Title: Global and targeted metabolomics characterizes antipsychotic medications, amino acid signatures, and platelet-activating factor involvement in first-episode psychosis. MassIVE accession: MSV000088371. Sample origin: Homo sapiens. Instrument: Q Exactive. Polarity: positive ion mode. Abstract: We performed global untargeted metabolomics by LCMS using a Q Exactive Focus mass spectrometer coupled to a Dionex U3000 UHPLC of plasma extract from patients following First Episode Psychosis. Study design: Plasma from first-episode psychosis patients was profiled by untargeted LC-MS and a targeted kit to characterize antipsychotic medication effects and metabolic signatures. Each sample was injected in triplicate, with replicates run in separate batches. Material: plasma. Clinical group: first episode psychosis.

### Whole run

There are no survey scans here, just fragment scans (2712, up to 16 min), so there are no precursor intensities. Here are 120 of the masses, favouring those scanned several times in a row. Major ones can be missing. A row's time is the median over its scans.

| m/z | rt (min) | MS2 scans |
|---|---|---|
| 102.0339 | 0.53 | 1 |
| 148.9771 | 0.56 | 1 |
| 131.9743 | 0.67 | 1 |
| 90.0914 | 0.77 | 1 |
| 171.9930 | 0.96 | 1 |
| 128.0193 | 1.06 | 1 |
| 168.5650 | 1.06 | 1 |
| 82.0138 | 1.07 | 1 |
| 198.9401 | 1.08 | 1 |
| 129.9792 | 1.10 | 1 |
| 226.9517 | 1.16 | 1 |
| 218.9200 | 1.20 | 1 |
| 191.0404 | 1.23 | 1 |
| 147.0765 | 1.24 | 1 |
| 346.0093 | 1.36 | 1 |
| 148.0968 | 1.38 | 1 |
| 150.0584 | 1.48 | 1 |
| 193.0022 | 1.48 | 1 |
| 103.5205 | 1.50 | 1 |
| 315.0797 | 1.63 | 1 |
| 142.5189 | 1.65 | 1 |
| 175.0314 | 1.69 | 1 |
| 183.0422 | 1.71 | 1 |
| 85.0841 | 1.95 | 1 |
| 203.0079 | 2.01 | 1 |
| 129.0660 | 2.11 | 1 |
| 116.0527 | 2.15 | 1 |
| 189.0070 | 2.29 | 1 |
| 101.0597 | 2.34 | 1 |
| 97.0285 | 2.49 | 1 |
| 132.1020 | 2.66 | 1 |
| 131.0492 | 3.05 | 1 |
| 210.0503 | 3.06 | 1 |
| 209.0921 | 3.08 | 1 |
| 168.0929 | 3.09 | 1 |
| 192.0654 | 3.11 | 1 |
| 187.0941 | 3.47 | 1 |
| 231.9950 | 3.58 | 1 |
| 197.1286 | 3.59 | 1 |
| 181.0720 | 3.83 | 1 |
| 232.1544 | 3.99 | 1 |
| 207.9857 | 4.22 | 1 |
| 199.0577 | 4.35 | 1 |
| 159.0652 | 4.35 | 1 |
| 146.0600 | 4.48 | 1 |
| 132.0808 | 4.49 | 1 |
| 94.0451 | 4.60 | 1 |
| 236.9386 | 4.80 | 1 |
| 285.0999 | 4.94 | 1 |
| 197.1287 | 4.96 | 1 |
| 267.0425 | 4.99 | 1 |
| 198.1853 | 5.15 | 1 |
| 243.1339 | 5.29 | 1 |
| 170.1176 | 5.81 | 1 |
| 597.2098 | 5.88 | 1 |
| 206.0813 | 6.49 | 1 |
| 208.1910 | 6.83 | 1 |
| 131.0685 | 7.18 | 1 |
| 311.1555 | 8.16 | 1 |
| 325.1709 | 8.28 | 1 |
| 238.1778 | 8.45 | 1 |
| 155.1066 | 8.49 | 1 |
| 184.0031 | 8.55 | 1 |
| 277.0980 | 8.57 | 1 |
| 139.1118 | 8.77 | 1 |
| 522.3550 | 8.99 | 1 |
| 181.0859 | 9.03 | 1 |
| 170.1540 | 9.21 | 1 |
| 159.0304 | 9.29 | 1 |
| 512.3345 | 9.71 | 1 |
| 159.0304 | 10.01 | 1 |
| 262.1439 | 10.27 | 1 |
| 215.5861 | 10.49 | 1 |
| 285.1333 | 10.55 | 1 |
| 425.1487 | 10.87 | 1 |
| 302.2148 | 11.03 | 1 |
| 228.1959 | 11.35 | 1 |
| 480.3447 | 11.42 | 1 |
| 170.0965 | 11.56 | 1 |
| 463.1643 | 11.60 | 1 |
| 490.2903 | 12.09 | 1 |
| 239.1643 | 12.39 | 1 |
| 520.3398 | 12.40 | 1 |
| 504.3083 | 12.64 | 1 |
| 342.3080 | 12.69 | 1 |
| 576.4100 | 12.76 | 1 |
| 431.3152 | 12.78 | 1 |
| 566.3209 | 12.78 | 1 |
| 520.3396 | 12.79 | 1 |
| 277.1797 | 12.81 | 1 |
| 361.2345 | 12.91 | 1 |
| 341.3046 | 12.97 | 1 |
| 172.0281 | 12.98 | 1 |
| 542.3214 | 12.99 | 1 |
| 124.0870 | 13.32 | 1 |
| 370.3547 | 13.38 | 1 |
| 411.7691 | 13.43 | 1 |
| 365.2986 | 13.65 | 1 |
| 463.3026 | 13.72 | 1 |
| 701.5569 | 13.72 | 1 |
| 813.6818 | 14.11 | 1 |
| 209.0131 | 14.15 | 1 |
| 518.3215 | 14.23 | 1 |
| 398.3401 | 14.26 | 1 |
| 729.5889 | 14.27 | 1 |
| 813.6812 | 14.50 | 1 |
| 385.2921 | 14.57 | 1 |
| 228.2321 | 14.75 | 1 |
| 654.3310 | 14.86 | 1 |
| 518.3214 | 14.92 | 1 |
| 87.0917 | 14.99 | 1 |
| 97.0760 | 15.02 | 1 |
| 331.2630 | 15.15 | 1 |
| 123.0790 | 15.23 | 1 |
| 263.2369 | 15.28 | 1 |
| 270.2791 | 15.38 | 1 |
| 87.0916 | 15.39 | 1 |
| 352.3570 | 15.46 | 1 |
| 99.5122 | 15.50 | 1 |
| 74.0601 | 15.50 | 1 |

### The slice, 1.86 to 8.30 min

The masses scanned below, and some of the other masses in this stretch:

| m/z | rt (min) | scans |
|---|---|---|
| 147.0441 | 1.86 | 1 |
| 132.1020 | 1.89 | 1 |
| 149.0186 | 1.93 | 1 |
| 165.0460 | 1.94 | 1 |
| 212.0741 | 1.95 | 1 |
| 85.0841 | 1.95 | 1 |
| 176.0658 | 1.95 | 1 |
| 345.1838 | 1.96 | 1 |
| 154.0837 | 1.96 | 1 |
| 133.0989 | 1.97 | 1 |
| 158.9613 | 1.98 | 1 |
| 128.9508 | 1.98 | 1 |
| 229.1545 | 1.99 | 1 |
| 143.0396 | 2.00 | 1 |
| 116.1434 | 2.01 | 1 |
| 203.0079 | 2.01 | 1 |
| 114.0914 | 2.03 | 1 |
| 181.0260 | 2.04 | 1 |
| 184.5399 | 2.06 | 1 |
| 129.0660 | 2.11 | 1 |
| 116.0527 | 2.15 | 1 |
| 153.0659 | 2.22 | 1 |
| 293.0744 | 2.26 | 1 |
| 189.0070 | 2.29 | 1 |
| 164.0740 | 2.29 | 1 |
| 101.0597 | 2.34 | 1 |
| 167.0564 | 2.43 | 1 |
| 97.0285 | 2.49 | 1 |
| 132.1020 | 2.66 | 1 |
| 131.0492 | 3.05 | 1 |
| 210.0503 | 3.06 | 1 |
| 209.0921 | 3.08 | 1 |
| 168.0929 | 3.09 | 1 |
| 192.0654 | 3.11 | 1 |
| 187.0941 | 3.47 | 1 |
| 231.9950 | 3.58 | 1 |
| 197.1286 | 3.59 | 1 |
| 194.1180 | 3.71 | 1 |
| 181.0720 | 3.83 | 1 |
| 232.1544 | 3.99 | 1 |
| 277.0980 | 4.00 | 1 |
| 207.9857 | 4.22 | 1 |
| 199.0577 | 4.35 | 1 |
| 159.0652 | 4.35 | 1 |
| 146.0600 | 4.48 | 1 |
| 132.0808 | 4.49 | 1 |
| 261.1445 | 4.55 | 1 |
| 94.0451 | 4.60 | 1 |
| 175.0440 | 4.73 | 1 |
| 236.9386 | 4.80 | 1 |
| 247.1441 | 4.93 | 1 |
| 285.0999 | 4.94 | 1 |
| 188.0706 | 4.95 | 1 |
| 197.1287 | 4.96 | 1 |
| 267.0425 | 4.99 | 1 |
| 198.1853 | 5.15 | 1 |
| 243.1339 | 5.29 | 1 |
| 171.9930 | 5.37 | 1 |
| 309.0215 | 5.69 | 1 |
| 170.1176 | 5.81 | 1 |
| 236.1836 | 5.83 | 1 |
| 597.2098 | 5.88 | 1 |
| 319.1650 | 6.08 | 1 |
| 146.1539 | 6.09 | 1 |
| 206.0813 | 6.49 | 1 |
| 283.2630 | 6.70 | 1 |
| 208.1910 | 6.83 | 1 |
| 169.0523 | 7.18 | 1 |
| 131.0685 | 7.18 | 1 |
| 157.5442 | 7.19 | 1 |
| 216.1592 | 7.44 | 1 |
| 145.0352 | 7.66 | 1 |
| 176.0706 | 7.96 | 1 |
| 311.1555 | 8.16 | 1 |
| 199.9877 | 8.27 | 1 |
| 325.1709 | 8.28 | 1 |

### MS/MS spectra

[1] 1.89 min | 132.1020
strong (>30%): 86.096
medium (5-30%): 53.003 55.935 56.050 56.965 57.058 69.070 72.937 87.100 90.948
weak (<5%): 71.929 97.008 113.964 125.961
Tentatively Isoleucine, CCC(C)C(N)C(=O)O or a related isomer (C6H13NO2, [M+H]+). (p = 0.62). Likely class: Carboxylic acids and derivatives.
Annotated peaks: 53.003 C3HO+; 56.050 C3H6N+; 69.070 C5H9+; 86.096 C5H12N+

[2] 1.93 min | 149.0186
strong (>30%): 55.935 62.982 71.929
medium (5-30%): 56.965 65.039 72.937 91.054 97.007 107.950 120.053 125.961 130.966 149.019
Likely inorganic or metal-containing ion. (p = 0.80)

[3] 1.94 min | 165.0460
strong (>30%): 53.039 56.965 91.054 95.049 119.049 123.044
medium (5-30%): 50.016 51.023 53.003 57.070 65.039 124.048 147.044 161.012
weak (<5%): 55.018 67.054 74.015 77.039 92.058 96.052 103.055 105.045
Low-mass fragments fit 91.054 C7H7+, 65.039 C5H5+, 53.039 C4H5+, 51.023 C4H3+. Often a marker: 91.054 (benzyl or tropylium); isomers are possible.

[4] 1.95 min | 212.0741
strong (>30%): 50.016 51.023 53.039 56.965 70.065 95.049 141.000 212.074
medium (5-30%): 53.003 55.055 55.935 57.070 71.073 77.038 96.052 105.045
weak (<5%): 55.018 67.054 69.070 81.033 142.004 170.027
Best ion formula, uncertain: C10H14NO2S+. (p = 0.54).
Annotated peaks: 50.016 C4H2+•; 51.023 C4H3+; 53.003 C3HO+; 53.039 C4H5+; 55.055 C4H7+; 57.070 C4H9+; 69.070 C5H9+; 70.065 C4H8N+; 77.038 C6H5+; 81.033 C5H5O+; 95.049 C6H7O+; 141.000 C6H5O2S+; 170.027 C7H8NO2S+; 212.074 C10H14NO2S+ precursor
Structure candidates for C10H13NO2S [M+H]+, most likely first: 1-(benzenesulfonyl)pyrrolidine, O=S(=O)(c1ccccc1)N1CCCC1, p=0.44; something else, p=0.56

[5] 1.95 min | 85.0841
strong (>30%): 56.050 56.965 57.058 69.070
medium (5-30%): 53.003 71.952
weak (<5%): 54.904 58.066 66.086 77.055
Best ion formula, uncertain: C5H10N+. The selected precursor is its M+1 isotope peak.

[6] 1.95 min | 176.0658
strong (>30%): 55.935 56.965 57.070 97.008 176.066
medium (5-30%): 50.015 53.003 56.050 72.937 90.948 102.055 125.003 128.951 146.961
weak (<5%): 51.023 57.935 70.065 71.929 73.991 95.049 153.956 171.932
Elutes with scan 1, and the two masses fit one molecule, C6H13NO2, as [M+H]+ there and [M+2Na-H]+ here. From this scan alone: Low-mass fragments fit 102.055 C4H8NO2+.

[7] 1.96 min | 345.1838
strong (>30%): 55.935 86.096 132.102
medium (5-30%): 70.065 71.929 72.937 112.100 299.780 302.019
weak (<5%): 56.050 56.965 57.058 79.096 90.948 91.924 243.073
Low-mass fragments fit 132.102 C6H14NO2+, 86.096 C5H12N+, 70.065 C4H8N+. Often a marker: 86.096 (leucine or isoleucine immonium); isomers are possible.

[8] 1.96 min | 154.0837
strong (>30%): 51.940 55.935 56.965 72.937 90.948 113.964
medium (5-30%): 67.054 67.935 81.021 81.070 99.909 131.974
Elutes with scan 1, and together they fit one molecule, C6H13NO2, as [M+H]+ there and [M+Na]+ here. The ion is then C6H13NNaO2+.

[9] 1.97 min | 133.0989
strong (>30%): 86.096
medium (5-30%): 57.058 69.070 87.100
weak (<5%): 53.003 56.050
Low-mass fragments fit 86.096 C5H12N+, 69.070 C5H9+. Often a marker: 86.096 (leucine or isoleucine immonium); isomers are possible.

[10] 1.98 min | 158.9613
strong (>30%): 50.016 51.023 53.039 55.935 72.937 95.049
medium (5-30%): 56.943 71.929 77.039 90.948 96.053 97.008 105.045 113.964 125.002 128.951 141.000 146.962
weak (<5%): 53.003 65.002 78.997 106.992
Likely salt cluster ion. (p = 0.97)

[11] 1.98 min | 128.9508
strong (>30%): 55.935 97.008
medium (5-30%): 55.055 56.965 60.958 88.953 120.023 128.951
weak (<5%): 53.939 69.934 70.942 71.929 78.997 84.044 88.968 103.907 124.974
Probably not a sample metabolite as such: iron adduct ion, FeC2H3NO2+. (p = 0.97)

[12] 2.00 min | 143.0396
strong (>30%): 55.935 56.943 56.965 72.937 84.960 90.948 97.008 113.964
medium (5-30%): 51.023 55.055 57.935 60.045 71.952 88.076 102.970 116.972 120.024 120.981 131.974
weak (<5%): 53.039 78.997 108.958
Unknown.

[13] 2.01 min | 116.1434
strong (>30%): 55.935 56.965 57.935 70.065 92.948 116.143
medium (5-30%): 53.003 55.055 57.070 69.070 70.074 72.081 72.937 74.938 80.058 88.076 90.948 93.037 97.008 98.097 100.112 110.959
Best ion formula, uncertain: C7H18N+. This scan alone may not settle the call. Much of the strong signal is not assigned to this ion.

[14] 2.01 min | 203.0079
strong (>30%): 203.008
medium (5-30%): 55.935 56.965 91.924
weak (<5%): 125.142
Likely inorganic or metal-containing ion. (p = 0.80)

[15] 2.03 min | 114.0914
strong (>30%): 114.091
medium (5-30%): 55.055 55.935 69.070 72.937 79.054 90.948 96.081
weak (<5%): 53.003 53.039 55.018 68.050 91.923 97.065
Composition C6H12NO+; not identified further.

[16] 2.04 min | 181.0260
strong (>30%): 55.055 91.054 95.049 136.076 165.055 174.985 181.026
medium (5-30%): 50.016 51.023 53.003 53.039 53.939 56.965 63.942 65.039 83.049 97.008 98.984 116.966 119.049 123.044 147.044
Best ion formula, uncertain: C5H10O5P+. This spectrum alone may not be enough to confirm it. Much of the strong signal is not assigned to this ion.

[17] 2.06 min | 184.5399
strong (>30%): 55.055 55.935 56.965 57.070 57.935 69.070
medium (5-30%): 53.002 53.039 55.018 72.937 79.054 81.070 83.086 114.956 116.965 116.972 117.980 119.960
No annotation.

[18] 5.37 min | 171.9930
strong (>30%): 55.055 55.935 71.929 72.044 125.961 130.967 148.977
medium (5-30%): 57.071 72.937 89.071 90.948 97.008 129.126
Likely inorganic or metal-containing ion. (p = 0.80)

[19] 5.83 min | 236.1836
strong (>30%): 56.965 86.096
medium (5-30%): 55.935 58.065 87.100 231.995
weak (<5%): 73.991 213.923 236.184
Likely formula C14H22N2O ([M+H]+, ion C14H23N2O+). The selected precursor is its M+1 isotope peak. (p = 0.91)

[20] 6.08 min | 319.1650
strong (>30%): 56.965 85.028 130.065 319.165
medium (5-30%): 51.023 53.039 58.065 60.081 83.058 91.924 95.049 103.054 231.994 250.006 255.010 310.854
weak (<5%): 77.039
Tentatively C[N+](C)(C)CC(CC(=O)[O-])OC(=O)Cc1c[nH]c2ccccc12 (C17H22N2O4, [M+H]+). (p = 0.56).
Annotated peaks: 51.023 C4H3+; 53.039 C4H5+; 58.065 C3H8N+; 60.081 C3H10N+; 77.039 C6H5+; 85.028 C4H5O2+; 95.049 C6H7O+; 103.054 C8H7+; 130.065 C9H8N+; 319.165 C17H23N2O4+ precursor
Structure candidates for C17H22N2O4 [M+H]+, most likely first: C[N+](C)(C)CC(CC(=O)[O-])OC(=O)Cc1c[nH]c2ccccc12, p=0.56; C[N+](C)(C)CC(CC(=O)[O-])OC(=O)Cn1ccc2ccccc21 (in silico), p=0.03; something else, p=0.41

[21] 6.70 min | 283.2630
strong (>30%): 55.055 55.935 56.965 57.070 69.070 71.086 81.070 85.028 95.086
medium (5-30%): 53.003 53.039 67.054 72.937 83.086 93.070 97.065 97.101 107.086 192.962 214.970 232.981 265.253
Probably FA 18:1, C18H34O2, as [M+H]+. (p = 0.89).
Annotated peaks: 53.003 C3HO+; 53.039 C4H5+; 55.055 C4H7+; 57.070 C4H9+; 67.054 C5H7+; 69.070 C5H9+; 71.086 C5H11+; 81.070 C6H9+; 83.086 C6H11+; 85.028 C4H5O2+; 93.070 C7H9+; 95.086 C7H11+; 97.065 C6H9O+; 97.101 C7H13+; 107.086 C8H11+; 265.253 C18H33O+

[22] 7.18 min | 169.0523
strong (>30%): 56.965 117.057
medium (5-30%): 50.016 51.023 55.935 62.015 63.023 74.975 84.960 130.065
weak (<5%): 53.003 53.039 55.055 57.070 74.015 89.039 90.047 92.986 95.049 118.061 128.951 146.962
Probably not a sample metabolite as such: calcium adduct ion, CaC5H11N3O+. (p = 0.53)

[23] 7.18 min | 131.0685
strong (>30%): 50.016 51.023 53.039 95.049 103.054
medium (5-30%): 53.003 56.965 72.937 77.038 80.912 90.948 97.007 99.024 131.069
No confident match or formula.

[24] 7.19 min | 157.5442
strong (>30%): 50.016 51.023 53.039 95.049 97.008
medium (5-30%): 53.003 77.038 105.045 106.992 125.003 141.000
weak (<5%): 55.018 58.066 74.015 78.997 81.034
Not annotated.

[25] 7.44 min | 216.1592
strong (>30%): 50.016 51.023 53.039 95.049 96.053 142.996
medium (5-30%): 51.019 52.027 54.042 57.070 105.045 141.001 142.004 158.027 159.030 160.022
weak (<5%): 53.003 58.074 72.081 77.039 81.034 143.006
Best ion formula, uncertain: C11H22NO3+. (p = 0.76).
Annotated peaks: 50.016 C4H2+•; 51.023 C4H3+; 53.039 C4H5+; 57.070 C4H9+; 72.081 C4H10N+; 95.049 C6H7O+

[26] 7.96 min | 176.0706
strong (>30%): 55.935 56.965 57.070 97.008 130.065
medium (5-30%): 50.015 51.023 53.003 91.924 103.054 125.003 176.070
Composition C10H10NO2+; not identified further.

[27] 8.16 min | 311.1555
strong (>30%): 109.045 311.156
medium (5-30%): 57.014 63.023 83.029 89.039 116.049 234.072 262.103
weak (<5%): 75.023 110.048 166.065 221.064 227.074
Likely N-desmethyl-citalopram, CNCCCC1(c2ccc(F)cc2)OCc2cc(C#N)ccc21 (C19H19FN2O, [M+H]+). (p = 0.85). Likely class: Benzene and substituted derivatives.
Annotated peaks: 57.014 C3H2F+; 83.029 C5H4F+; 89.039 C7H5+; 109.045 C7H6F+ fluorobenzyl; 116.049 C8H6N+; 234.072 C16H9FN+; 262.103 C18H13FN+; 311.156 C19H20FN2O+ precursor
Structure candidates for C19H19FN2O [M+H]+, most likely first: N-desmethyl-citalopram, CNCCCC1(c2ccc(F)cc2)OCc2cc(C#N)ccc21, p=0.85; [C-]#[N+]c1ccc2c(c1)COC2(CCCNC)c1ccc(F)cc1, p=0.10; something else, p=0.05

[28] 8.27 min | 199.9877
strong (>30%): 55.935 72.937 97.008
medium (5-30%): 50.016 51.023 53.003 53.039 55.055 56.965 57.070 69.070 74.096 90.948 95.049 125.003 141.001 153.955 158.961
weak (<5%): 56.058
Probably not a sample metabolite as such: iron adduct ion, FeC5H8N2O3+. (p = 0.50)

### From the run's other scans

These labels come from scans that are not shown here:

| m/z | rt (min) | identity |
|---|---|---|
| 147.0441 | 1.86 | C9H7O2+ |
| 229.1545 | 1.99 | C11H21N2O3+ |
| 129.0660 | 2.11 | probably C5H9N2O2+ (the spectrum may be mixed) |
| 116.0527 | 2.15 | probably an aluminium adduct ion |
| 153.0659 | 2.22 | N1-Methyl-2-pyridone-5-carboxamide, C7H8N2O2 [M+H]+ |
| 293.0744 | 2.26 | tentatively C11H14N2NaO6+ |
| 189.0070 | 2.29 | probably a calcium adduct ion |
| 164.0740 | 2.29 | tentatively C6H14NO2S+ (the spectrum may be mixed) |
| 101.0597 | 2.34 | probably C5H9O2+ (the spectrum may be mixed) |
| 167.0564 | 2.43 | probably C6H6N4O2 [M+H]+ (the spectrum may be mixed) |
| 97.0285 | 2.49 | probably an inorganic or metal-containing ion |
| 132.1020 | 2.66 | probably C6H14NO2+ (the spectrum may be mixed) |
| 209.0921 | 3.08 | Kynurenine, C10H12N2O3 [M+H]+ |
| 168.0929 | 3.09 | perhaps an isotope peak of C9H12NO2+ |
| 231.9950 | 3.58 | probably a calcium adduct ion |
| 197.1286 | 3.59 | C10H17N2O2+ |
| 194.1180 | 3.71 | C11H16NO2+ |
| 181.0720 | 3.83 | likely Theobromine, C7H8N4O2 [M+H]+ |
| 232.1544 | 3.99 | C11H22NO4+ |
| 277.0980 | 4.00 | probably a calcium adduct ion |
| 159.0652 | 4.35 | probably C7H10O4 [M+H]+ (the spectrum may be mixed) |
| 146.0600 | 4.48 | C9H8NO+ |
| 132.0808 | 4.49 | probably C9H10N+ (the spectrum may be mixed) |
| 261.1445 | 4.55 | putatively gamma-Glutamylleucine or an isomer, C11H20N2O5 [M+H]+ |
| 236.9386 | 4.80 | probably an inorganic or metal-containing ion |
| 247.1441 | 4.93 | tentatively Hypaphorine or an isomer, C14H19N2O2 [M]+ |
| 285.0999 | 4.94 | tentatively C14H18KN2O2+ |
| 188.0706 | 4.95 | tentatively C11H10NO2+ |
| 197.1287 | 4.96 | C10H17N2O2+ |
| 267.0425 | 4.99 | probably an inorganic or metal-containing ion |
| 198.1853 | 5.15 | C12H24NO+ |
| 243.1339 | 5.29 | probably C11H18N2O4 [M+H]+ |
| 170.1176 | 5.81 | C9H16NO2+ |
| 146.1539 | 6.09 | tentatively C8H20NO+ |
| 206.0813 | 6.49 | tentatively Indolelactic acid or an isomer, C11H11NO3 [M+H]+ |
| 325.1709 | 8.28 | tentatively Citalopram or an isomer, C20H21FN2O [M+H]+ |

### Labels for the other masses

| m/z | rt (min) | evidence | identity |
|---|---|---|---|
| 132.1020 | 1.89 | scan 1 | tentatively Isoleucine or an isomer, C6H13NO2 [M+H]+ |
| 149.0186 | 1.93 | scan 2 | probably an inorganic or metal-containing ion |
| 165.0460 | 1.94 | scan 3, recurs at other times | unknown (perhaps background, or a peak's tail) |
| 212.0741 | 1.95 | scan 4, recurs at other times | tentatively C10H14NO2S+ (perhaps background, or a peak's tail) |
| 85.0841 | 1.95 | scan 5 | perhaps an isotope peak of C5H10N+ |
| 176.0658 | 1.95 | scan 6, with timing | probably [M+2Na-H]+ of the molecule that gives 132.1020 (tentatively Isoleucine or an isomer) |
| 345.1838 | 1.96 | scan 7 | unknown |
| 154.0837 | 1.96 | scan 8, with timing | probably [M+Na]+ of the molecule that gives 132.1020 (tentatively Isoleucine or an isomer) |
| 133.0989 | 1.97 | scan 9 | unknown |
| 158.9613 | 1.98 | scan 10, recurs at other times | probably a salt cluster ion (perhaps background, or a peak's tail) |
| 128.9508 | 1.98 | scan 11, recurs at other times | probably an iron adduct ion (perhaps background, or a peak's tail) |
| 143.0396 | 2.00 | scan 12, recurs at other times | unknown (perhaps background, or a peak's tail) |
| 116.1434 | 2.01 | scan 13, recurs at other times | tentatively C7H18N+ (the spectrum may be mixed) (perhaps background, or a peak's tail) |
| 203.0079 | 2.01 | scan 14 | probably an inorganic or metal-containing ion |
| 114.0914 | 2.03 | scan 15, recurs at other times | probably C6H12NO+ (perhaps background, or a peak's tail) |
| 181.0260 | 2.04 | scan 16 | tentatively C5H10O5P+ (the spectrum may be mixed) |
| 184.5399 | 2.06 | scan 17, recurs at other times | unknown (perhaps background, or a peak's tail) |
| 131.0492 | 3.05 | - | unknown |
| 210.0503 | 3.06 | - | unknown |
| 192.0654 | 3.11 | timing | probably [M+H-NH3]+ of the molecule that gives 209.0921 (Kynurenine) |
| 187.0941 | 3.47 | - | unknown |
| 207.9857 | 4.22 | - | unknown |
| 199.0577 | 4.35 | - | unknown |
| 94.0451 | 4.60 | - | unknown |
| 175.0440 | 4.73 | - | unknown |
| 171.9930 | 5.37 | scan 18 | probably an inorganic or metal-containing ion |
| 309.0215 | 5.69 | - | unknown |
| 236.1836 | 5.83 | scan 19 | perhaps an isotope peak of C14H23N2O+ |
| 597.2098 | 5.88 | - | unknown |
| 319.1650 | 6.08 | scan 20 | tentatively C[N+](C)(C)CC(CC(=O)[O-])OC(=O)Cc1c[nH]c2ccccc12, C17H22N2O4 [M+H]+ |
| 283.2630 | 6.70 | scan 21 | likely FA 18:1, C18H34O2 [M+H]+ |
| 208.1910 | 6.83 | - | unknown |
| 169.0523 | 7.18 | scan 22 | probably a calcium adduct ion |
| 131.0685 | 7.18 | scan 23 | unknown |
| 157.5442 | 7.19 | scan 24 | unknown |
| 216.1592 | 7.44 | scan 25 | tentatively C11H22NO3+ |
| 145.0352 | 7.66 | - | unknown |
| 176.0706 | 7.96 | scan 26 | probably C10H10NO2+ |
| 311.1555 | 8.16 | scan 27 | likely N-desmethyl-citalopram, C19H19FN2O [M+H]+ |
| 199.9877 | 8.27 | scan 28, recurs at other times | probably an iron adduct ion (perhaps background, or a peak's tail) |

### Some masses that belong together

- At 1.89 min, 3 masses probably come from one molecule, tentatively Isoleucine or an isomer (C6H13NO2): 132.1020 [M+H]+, 154.0837 [M+Na]+ and 176.0658 [M+2Na-H]+.
- At 3.08 min, 2 masses probably come from one molecule, Kynurenine (C10H12N2O3): 209.0921 [M+H]+ and 192.0654 [M+H-NH3]+.